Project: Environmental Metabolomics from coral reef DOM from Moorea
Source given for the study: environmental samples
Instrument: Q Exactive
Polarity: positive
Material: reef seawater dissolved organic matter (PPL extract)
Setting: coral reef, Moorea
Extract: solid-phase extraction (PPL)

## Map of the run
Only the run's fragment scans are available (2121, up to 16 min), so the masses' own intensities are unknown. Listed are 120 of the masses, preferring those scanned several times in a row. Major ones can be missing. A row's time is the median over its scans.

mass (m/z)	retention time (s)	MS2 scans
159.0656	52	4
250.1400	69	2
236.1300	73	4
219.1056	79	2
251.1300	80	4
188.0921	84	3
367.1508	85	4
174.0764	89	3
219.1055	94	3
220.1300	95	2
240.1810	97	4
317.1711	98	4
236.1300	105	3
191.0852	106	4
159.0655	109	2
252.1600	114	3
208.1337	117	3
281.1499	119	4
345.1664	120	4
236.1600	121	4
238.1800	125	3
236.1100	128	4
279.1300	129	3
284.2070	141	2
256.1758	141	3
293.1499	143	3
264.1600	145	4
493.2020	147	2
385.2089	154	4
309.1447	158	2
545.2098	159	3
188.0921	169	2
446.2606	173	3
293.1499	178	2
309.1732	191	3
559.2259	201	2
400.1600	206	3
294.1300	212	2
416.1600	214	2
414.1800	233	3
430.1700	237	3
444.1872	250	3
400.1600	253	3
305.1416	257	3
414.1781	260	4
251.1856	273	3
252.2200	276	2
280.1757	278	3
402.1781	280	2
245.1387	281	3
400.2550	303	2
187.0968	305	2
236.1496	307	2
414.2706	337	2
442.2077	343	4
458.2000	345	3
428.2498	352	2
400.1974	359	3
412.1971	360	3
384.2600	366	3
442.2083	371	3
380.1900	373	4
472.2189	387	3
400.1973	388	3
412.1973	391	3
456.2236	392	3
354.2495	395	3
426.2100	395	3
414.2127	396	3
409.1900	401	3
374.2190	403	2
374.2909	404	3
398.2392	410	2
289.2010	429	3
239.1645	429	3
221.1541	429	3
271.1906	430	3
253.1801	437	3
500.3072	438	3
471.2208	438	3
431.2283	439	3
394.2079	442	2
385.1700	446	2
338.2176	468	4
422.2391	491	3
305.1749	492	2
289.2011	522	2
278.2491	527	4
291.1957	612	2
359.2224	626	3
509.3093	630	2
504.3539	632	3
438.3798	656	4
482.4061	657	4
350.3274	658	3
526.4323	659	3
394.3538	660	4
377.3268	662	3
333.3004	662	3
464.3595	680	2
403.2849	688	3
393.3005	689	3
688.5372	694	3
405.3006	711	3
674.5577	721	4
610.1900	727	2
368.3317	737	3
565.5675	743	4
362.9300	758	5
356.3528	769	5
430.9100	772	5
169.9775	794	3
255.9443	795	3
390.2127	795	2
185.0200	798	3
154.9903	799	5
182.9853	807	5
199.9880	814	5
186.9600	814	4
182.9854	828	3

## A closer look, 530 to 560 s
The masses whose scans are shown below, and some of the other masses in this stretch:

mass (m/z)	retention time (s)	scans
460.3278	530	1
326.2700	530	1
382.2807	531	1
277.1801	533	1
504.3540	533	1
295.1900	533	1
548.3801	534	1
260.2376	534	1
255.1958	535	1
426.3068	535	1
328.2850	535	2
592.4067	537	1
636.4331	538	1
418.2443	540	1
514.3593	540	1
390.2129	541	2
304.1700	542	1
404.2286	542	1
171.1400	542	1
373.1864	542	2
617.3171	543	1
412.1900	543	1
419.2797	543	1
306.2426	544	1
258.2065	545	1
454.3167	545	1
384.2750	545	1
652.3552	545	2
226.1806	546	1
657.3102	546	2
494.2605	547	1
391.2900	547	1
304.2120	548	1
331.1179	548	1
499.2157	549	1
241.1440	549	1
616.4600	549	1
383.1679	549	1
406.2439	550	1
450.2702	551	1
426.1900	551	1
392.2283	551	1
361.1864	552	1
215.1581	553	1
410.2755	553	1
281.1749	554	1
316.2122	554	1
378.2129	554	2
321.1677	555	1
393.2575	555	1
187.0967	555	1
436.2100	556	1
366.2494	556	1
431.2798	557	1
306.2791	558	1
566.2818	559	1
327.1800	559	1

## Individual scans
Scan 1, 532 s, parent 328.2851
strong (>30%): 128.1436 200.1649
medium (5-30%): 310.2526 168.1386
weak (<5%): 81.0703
C19H38NO3+; most likely C19H37NO3 as [M+H]+. No structure assigned. Estimated probability 0.87.
Fragment ions:
- 200.1649 C11H22NO2+ (C8H16O lost)
- 168.1386 C10H18NO+ (C9H20O2 lost)
- 128.1436 C8H18N+
- 81.0703 C6H9+

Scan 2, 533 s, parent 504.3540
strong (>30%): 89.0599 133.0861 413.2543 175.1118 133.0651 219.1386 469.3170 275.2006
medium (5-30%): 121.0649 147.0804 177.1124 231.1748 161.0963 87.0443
C26H50NO8+; most likely C26H46O8 as [M+NH4]+. No structure assigned. Estimated probability 0.97.
Fragment ions:
- 469.3170 C26H45O7+ (H2O + NH3 lost)
- 275.2006 C18H27O2+
- 231.1748 C16H23O+
- 219.1386 C14H19O2+
- 177.1124 C8H17O4+
- 175.1118 C12H15O+
- 161.0963 C11H13O+
- 147.0804 C10H11O+
- 133.0861 C6H13O3+
- 133.0651 C9H9O+
- 121.0649 C8H9O+
- 89.0599 C4H9O2+
- 87.0443 C4H7O2+

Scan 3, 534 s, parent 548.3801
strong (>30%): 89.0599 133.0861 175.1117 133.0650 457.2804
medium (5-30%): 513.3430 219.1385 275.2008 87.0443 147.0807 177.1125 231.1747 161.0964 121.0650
C28H54NO9+; most likely C28H50O9 as [M+NH4]+. No structure assigned. Estimated probability 0.99.
Fragment ions:
- 513.3430 C28H49O8+ (H2O + NH3 lost)
- 275.2008 C18H27O2+
- 231.1747 C16H23O+
- 219.1385 C14H19O2+
- 177.1125 C8H17O4+
- 175.1117 C12H15O+
- 161.0964 C11H13O+
- 147.0807 C10H11O+
- 133.0861 C6H13O3+
- 133.0650 C9H9O+
- 121.0650 C8H9O+
- 89.0599 C4H9O2+
- 87.0443 C4H7O2+

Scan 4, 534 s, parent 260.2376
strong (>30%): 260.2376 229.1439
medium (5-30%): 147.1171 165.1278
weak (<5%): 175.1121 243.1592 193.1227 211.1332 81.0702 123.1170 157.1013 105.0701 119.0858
Tentative composition C18H30N+. Another ion of the same compound would help confirm this.

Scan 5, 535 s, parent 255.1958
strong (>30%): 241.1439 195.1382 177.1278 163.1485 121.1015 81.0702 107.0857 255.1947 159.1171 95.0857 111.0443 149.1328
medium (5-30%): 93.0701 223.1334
C15H27O3+; most likely C15H26O3 as [M+H]+. No structure assigned. Estimated probability 0.83.
Fragment ions:
- 255.1947 C15H27O3+ precursor
- 195.1382 C12H19O2+ (C3H8O lost)
- 177.1278 C12H17O+
- 163.1485 C12H19+ (C3H8O3 lost)
- 159.1171 C12H15+
- 149.1328 C11H17+ (C4H10O3 lost)
- 121.1015 C9H13+ (C6H14O3 lost)
- 111.0443 C6H7O2+ (C9H20O lost)
- 107.0857 C8H11+ (C7H16O3 lost)
- 95.0857 C7H11+ (C8H16O3 lost)
- 93.0701 C7H9+ (C8H18O3 lost)
- 81.0702 C6H9+ (C9H18O3 lost)

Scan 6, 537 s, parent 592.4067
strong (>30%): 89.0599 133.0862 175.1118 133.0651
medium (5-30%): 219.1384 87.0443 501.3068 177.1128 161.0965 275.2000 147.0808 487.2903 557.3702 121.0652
C30H58NO10+; most likely C30H54O10 as [M+NH4]+. No structure assigned. Estimated probability 0.97.
Fragment ions:
- 557.3702 C30H53O9+ (H2O + NH3 lost)
- 219.1384 C14H19O2+
- 177.1128 C8H17O4+
- 175.1118 C12H15O+
- 161.0965 C11H13O+
- 147.0808 C10H11O+
- 133.0862 C6H13O3+
- 133.0651 C9H9O+
- 121.0652 C8H9O+
- 89.0599 C4H9O2+
- 87.0443 C4H7O2+

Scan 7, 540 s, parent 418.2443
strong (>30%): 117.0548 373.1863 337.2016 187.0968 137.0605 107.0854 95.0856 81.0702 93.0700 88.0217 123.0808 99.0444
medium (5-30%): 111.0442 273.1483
C20H36NO8+; most likely C20H32O8 as [M+NH4]+. No structure assigned. A better scan would help confirm this. Estimated probability 0.78.
Fragment ions:
- 373.1863 C18H29O8+ (C2H7N lost)
- 337.2016 C19H29O5+
- 273.1483 C17H21O3+
- 187.0968 C9H15O4+
- 137.0605 C8H9O2+
- 123.0808 C8H11O+
- 117.0548 C5H9O3+
- 111.0442 C6H7O2+
- 107.0854 C8H11+
- 99.0444 C5H7O2+
- 95.0856 C7H11+
- 93.0700 C7H9+
- 81.0702 C6H9+

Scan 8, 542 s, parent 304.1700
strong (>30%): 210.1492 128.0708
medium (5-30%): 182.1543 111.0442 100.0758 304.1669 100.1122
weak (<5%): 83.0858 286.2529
Tentative formulas, best first: C13H26N3O3S+, score 0.22. Small ions: 128.0708 C6H10NO2+, 111.0442 C6H7O2+, 100.1122 C6H14N+, 100.0758 C5H10NO+.

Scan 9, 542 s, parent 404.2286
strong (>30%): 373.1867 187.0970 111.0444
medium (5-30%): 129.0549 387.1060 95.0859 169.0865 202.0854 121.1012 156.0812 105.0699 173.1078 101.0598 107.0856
Tentative composition C19H34NO8+. Estimated probability 0.75.
Fragment ions:
- 373.1867 C18H29O8+ (CH5N lost)
- 187.0970 C9H15O4+
- 169.0865 C9H13O3+
- 156.0812 C11H10N+
- 129.0549 C6H9O3+
- 121.1012 C9H13+
- 111.0444 C6H7O2+
- 107.0856 C8H11+
- 105.0699 C8H9+
- 101.0598 C5H9O2+
- 95.0859 C7H11+

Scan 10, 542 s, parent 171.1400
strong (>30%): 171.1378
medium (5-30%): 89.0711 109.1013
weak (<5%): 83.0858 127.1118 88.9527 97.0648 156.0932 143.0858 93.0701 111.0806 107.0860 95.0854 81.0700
C10H19O2+; most likely C10H18O2 as [M+H]+. No structure assigned.

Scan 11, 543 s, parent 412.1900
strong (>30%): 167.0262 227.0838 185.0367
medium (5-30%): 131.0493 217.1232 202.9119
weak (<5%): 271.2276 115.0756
C21H31ClNO5+; most likely C21H27ClO5 as [M+NH4]+. No structure assigned. Estimated probability 0.76.
Fragment ions:
- 227.0838 C12H16ClO2+ (C9H15NO3 lost)
- 217.1232 C14H17O2+ (C7H14ClNO3 lost)
- 185.0367 C9H10ClO2+
- 167.0262 C9H8ClO+
- 131.0493 C9H7O+
- 115.0756 C6H11O2+

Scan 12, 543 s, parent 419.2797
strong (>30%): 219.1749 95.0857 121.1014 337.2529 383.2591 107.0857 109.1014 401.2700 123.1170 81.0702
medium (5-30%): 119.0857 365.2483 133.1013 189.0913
Composition C25H39O5+; not identified further. Estimated probability 1.00.
Fragment ions:
- 401.2700 C25H37O4+ (H2O lost)
- 383.2591 C25H35O3+ (2 H2O lost)
- 365.2483 C25H33O2+ (3 H2O lost)
- 337.2529 C24H33O+
- 219.1749 C15H23O+
- 189.0913 C12H13O2+
- 133.1013 C10H13+
- 123.1170 C9H15+
- 121.1014 C9H13+
- 119.0857 C9H11+
- 109.1014 C8H13+
- 107.0857 C8H11+
- 95.0857 C7H11+
- 81.0702 C6H9+

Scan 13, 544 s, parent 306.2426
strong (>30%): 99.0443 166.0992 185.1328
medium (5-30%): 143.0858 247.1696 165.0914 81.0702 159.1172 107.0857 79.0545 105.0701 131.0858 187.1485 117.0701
Level 4: C19H32NO2+.
Fragment ions:
- 247.1696 C16H23O2+ (C3H9N lost)
- 187.1485 C14H19+ (C5H13NO2 lost)
- 166.0992 C10H14O2+•
- 165.0914 C10H13O2+ (C9H19N lost)
- 159.1172 C12H15+ (C7H17NO2 lost)
- 143.0858 C11H11+
- 131.0858 C10H11+ (C9H21NO2 lost)
- 117.0701 C9H9+ (C10H23NO2 lost)
- 107.0857 C8H11+ (C11H21NO2 lost)
- 105.0701 C8H9+
- 99.0443 C5H7O2+
- 81.0702 C6H9+
- 79.0545 C6H7+

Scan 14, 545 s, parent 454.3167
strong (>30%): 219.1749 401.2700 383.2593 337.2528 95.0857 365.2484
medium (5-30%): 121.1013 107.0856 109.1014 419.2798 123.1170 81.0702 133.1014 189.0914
C25H44NO6+; most likely C25H40O6 as [M+NH4]+. No structure assigned. Estimated probability 1.00.
Fragment ions:
- 419.2798 C25H39O5+ (H2O + NH3 lost)
- 401.2700 C25H37O4+ (2 H2O + NH3 lost)
- 383.2593 C25H35O3+
- 365.2484 C25H33O2+
- 337.2528 C24H33O+
- 219.1749 C15H23O+
- 189.0914 C12H13O2+
- 133.1014 C10H13+
- 123.1170 C9H15+
- 121.1013 C9H13+
- 109.1014 C8H13+
- 107.0856 C8H11+
- 95.0857 C7H11+
- 81.0702 C6H9+

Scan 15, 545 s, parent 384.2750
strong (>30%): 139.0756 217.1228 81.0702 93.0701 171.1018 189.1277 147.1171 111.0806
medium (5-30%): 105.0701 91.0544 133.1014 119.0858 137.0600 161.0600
C21H38NO5+; most likely C21H34O5 as [M+NH4]+. No structure assigned. Estimated probability 0.88.
Fragment ions:
- 189.1277 C13H17O+
- 171.1018 C9H15O3+
- 161.0600 C10H9O2+
- 147.1171 C11H15+
- 139.0756 C8H11O2+
- 137.0600 C8H9O2+
- 133.1014 C10H13+
- 119.0858 C9H11+
- 111.0806 C7H11O+
- 105.0701 C8H9+
- 93.0701 C7H9+
- 91.0544 C7H7+
- 81.0702 C6H9+

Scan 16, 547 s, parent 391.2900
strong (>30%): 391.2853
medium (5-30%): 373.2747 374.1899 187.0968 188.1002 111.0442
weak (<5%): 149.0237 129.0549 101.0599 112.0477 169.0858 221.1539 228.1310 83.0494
Small ions: 129.0549 C6H9O3+, 111.0442 C6H7O2+, 101.0599 C5H9O2+, 83.0494 C5H7O+.

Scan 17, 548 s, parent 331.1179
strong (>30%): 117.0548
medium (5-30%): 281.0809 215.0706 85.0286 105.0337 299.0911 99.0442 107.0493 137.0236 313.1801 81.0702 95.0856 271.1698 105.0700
C18H19O6+; most likely C18H18O6 as [M+H]+. No structure assigned. Estimated probability 0.94. Class: Benzene and substituted derivatives.
Fragment ions:
- 299.0911 C17H15O5+ (CH4O lost)
- 281.0809 C17H13O4+
- 215.0706 C13H11O3+ (C5H8O3 lost)
- 137.0236 C7H5O3+ (C11H14O3 lost)
- 117.0548 C5H9O3+
- 107.0493 C7H7O+
- 105.0700 C8H9+
- 105.0337 C7H5O+
- 99.0442 C5H7O2+
- 95.0856 C7H11+
- 85.0286 C4H5O2+
- 81.0702 C6H9+

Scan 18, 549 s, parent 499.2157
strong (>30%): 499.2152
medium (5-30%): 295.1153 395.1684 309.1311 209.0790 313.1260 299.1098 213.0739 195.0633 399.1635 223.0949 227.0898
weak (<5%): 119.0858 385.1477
C22H36NaO11+; most likely C22H36O11 as [M+Na]+. No structure assigned. Estimated probability 0.96.
Fragment ions:
- 499.2152 C22H36NaO11+ precursor
- 399.1635 C17H28NaO9+ (C5H8O2 lost)
- 395.1684 C18H28NaO8+ (C4H8O3 lost)
- 385.1477 C16H26NaO9+ (C6H10O2 lost)
- 313.1260 C13H22NaO7+ (C9H14O4 lost)
- 309.1311 C14H22NaO6+ (C8H14O5 lost)
- 299.1098 C12H20NaO7+
- 295.1153 C13H20NaO6+
- 227.0898 C9H16NaO5+
- 223.0949 C10H16NaO4+
- 213.0739 C8H14NaO5+
- 209.0790 C9H14NaO4+
- 195.0633 C8H12NaO4+
- 119.0858 C9H11+

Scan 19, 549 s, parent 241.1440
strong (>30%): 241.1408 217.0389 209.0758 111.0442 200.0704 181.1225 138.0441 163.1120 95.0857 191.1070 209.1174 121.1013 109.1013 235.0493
Tentative composition C13H21O4+. Estimated probability 0.54.
Fragment ions:
- 209.1174 C12H17O3+ (CH4O lost)
- 191.1070 C12H15O2+
- 181.1225 C11H17O2+ (C2H4O2 lost)
- 163.1120 C11H15O+ (C2H6O3 lost)
- 121.1013 C9H13+ (C4H8O4 lost)
- 111.0442 C6H7O2+ (C7H14O2 lost)
- 109.1013 C8H13+ (C5H8O4 lost)
- 95.0857 C7H11+ (C6H10O4 lost)

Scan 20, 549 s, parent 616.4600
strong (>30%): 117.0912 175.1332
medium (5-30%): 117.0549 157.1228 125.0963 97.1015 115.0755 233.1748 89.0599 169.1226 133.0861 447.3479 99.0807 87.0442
Tentative formulas, best first: C37H62NO6+, score 0.23. Small ions: 169.1226 C10H17O2+, 157.1228 C9H17O2+, 133.0861 C6H13O3+, 125.0963 C8H13O+, 117.0912 C6H13O2+, 117.0549 C5H9O3+, 115.0755 C6H11O2+, 99.0807 C6H11O+, 97.1015 C7H13+, 89.0599 C4H9O2+, 87.0442 C4H7O2+.

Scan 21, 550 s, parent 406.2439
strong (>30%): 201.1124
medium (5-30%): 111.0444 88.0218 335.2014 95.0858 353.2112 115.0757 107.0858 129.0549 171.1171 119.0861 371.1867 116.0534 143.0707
C19H36NO8+; most likely C19H32O8 as [M+NH4]+. No structure assigned. Estimated probability 0.71.
Fragment ions:
- 201.1124 C10H17O4+
- 171.1171 C13H15+
- 143.0707 C7H11O3+
- 129.0549 C6H9O3+
- 119.0861 C9H11+
- 115.0757 C6H11O2+
- 111.0444 C6H7O2+
- 107.0858 C8H11+
- 95.0858 C7H11+

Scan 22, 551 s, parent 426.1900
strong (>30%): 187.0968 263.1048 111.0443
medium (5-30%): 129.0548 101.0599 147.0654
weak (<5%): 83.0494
C18H33ClNO8+; most likely C18H29ClO8 as [M+NH4]+. No structure assigned. Another ion of the same compound would help confirm this. Estimated probability 0.75.
Fragment ions:
- 263.1048 C12H20ClO4+ (C6H13NO4 lost)
- 187.0968 C9H15O4+
- 147.0654 C6H11O4+
- 129.0548 C6H9O3+
- 111.0443 C6H7O2+
- 101.0599 C5H9O2+
- 83.0494 C5H7O+

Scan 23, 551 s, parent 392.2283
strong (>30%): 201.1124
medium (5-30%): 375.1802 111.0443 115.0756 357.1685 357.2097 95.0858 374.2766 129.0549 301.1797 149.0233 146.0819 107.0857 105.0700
C18H34NO8+; most likely C18H30O8 as [M+NH4]+. No structure assigned. Estimated probability 0.71.
Fragment ions:
- 201.1124 C10H17O4+ (C8H17NO4 lost)
- 149.0233 C8H5O3+
- 129.0549 C6H9O3+
- 115.0756 C6H11O2+
- 111.0443 C6H7O2+
- 107.0857 C8H11+
- 105.0700 C8H9+
- 95.0858 C7H11+

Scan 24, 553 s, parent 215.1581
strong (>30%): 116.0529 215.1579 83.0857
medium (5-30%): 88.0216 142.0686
C11H23N2S+; most likely C11H22N2S as [M+H]+. No structure assigned. Estimated probability 0.95.
Fragment ions:
- 215.1579 C11H23N2S+ precursor
- 142.0686 C7H12NS+ (C4H11N lost)
- 116.0529 C5H10NS+ (C6H13N lost)
- 88.0216 C3H6NS+ (C8H17N lost)
- 83.0857 C6H11+ (C5H12N2S lost)

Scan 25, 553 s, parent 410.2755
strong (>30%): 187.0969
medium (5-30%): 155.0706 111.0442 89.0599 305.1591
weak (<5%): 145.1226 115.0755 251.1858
Tentatively CCCCCOCCOCCOCCOCCOC(=O)CCCCC(=O)O or a related isomer (C19H36O8, [M+NH4]+). Estimated probability 0.51.
Fragment ions:
- 251.1858 C12H27O5+ (C7H13NO3 lost)
- 187.0969 C9H15O4+
- 155.0706 C8H11O3+
- 145.1226 C8H17O2+
- 115.0755 C6H11O2+
- 111.0442 C6H7O2+
- 89.0599 C4H9O2+

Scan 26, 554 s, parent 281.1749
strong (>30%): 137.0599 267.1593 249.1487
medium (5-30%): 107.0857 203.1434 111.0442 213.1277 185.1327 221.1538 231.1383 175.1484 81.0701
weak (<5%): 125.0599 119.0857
C16H25O4+; most likely C16H24O4 as [M+H]+. No structure assigned. Estimated probability 0.86.
Fragment ions:
- 267.1593 C15H23O4+ (CH2 lost)
- 249.1487 C15H21O3+ (CH4O lost)
- 231.1383 C15H19O2+
- 221.1538 C14H21O2+ (C2H4O2 lost)
- 213.1277 C15H17O+
- 203.1434 C14H19O+ (C2H6O3 lost)
- 185.1327 C14H17+
- 175.1484 C13H19+ (C3H6O4 lost)
- 137.0599 C8H9O2+ (C8H16O2 lost)
- 125.0599 C7H9O2+ (C9H16O2 lost)
- 119.0857 C9H11+ (C7H14O4 lost)
- 111.0442 C6H7O2+ (C10H18O2 lost)
- 107.0857 C8H11+ (C8H14O4 lost)
- 81.0701 C6H9+

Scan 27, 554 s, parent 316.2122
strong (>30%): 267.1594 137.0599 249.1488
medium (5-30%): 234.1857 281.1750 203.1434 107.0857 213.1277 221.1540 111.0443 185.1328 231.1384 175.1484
Composition C16H30NO5+; not identified further. Estimated probability 1.00.
Fragment ions:
- 281.1750 C16H25O4+ (H2O + NH3 lost)
- 267.1594 C15H23O4+
- 249.1488 C15H21O3+
- 234.1857 C15H24NO+
- 231.1384 C15H19O2+
- 221.1540 C14H21O2+
- 213.1277 C15H17O+
- 203.1434 C14H19O+
- 185.1328 C14H17+
- 175.1484 C13H19+
- 137.0599 C8H9O2+
- 111.0443 C6H7O2+
- 107.0857 C8H11+

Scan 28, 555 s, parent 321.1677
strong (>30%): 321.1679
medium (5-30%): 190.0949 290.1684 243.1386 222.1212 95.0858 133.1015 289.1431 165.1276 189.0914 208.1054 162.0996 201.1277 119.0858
Tentative composition C16H26NaO5+. A better scan would help confirm this. Estimated probability 0.70.
Fragment ions:
- 321.1679 C16H26NaO5+ precursor
- 243.1386 C16H19O2+
- 201.1277 C14H17O+
- 165.1276 C11H17O+ (C5H9NaO4 lost)
- 133.1015 C10H13+ (C6H13NaO5 lost)
- 119.0858 C9H11+
- 95.0858 C7H11+

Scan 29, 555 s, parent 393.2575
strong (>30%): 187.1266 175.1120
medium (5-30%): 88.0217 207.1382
Tentative formulas, best first: C22H37N2O2S+, score 0.88. The first would be C22H36N2O2S as [M+H]+. If C22H37N2O2S+: assigned product ions: 207.1382 C13H19O2+, 187.1266 C9H19N2S+, 175.1120 C12H15O+, 88.0217 C3H6NS+.

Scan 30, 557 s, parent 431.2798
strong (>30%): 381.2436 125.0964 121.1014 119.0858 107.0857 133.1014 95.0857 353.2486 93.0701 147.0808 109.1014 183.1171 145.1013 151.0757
Composition C26H39O5+; not identified further. Estimated probability 1.00.
Fragment ions:
- 381.2436 C25H33O3+
- 353.2486 C24H33O2+ (C2H6O3 lost)
- 183.1171 C14H15+
- 151.0757 C9H11O2+
- 147.0808 C10H11O+
- 145.1013 C11H13+
- 133.1014 C10H13+
- 125.0964 C8H13O+
- 121.1014 C9H13+
- 119.0858 C9H11+
- 109.1014 C8H13+
- 107.0857 C8H11+
- 95.0857 C7H11+
- 93.0701 C7H9+

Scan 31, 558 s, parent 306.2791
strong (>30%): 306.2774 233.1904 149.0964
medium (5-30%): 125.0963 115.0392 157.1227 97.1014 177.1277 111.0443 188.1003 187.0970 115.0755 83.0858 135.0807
Composition C20H36NO+; not identified further. Estimated probability 0.94.
Fragment ions:
- 306.2774 C20H36NO+ precursor
- 233.1904 C16H25O+ (C4H11N lost)
- 177.1277 C12H17O+ (C8H19N lost)
- 149.0964 C10H13O+ (C10H23N lost)
- 135.0807 C9H11O+ (C11H25N lost)
- 125.0963 C8H13O+ (C12H23N lost)
- 97.1014 C7H13+
- 83.0858 C6H11+

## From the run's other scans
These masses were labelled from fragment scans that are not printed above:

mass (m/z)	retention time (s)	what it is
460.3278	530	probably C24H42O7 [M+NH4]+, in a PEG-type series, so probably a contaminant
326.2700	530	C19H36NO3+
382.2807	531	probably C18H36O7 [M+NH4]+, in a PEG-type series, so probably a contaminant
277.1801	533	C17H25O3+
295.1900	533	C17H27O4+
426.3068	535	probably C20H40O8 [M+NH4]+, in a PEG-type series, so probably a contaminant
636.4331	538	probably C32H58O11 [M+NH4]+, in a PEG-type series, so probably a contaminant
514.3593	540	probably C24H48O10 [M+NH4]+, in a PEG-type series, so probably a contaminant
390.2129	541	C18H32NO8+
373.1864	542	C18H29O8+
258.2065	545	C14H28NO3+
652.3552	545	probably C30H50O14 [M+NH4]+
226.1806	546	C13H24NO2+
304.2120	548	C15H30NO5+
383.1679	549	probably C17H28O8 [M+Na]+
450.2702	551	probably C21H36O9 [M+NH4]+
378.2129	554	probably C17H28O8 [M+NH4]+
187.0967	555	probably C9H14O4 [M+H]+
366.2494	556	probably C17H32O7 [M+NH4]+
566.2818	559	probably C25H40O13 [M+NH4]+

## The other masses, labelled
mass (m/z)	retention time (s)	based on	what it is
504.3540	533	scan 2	probably C26H46O8 [M+NH4]+, in a PEG-type series, so probably a contaminant
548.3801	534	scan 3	probably C28H50O9 [M+NH4]+, in a PEG-type series, so probably a contaminant
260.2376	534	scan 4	tentatively C18H30N+
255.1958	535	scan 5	probably C15H26O3 [M+H]+
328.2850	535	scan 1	probably C19H37NO3 [M+H]+
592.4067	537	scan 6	probably C30H54O10 [M+NH4]+, in a PEG-type series, so probably a contaminant
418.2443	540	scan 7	probably C20H32O8 [M+NH4]+
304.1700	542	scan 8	not assigned
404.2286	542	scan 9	tentatively C19H34NO8+
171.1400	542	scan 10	probably C10H18O2 [M+H]+
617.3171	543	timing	probably [M+H-H2O]+ of the molecule that gives 652.3552 (C30H50O14)
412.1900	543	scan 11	probably C21H27ClO5 [M+NH4]+
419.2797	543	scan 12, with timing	probably [M+H-H2O]+ of the molecule that gives 454.3167 (C25H40O6)
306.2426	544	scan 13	C19H32NO2+
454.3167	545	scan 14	probably C25H40O6 [M+NH4]+
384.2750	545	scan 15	probably C21H34O5 [M+NH4]+
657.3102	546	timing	probably [M+Na]+ of the molecule that gives 652.3552 (C30H50O14)
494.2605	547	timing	probably [M+NH4]+ of the molecule that gives 499.2157 (C22H36O11)
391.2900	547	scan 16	not assigned
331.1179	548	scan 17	probably C18H18O6 [M+H]+
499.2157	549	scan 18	probably C22H36O11 [M+Na]+
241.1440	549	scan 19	tentatively C13H21O4+
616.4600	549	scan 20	not assigned
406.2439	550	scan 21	probably C19H32O8 [M+NH4]+
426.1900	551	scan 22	probably C18H29ClO8 [M+NH4]+
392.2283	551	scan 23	probably C18H30O8 [M+NH4]+
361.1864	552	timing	probably [M+H]+ of the molecule that gives 378.2129 (C17H28O8)
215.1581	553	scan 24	probably C11H22N2S [M+H]+
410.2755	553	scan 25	tentatively CCCCCOCCOCCOCCOCCOC(=O)CCCCC(=O)O or an isomer, C19H36O8 [M+NH4]+, usually a lab contaminant
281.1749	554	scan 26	probably C16H24O4 [M+H]+
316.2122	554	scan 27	C16H30NO5+
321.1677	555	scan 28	tentatively C16H26NaO5+
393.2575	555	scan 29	not assigned
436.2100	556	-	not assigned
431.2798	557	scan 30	C26H39O5+
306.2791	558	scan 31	C20H36NO+
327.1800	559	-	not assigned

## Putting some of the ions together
- At 545 s, 2 masses probably come from one molecule, C25H40O6: 454.3167 [M+NH4]+ and 419.2797 [M+H-H2O]+.
- At 545 s, 3 masses probably come from one molecule, C30H50O14: 652.3552 [M+NH4]+, 657.3102 [M+Na]+ and 617.3171 [M+H-H2O]+.
- At 549 s, 2 masses probably come from one molecule, C22H36O11: 499.2157 [M+Na]+ and 494.2605 [M+NH4]+.
- At 554 s, 2 masses probably come from one molecule, C17H28O8: 378.2129 [M+NH4]+ and 361.1864 [M+H]+.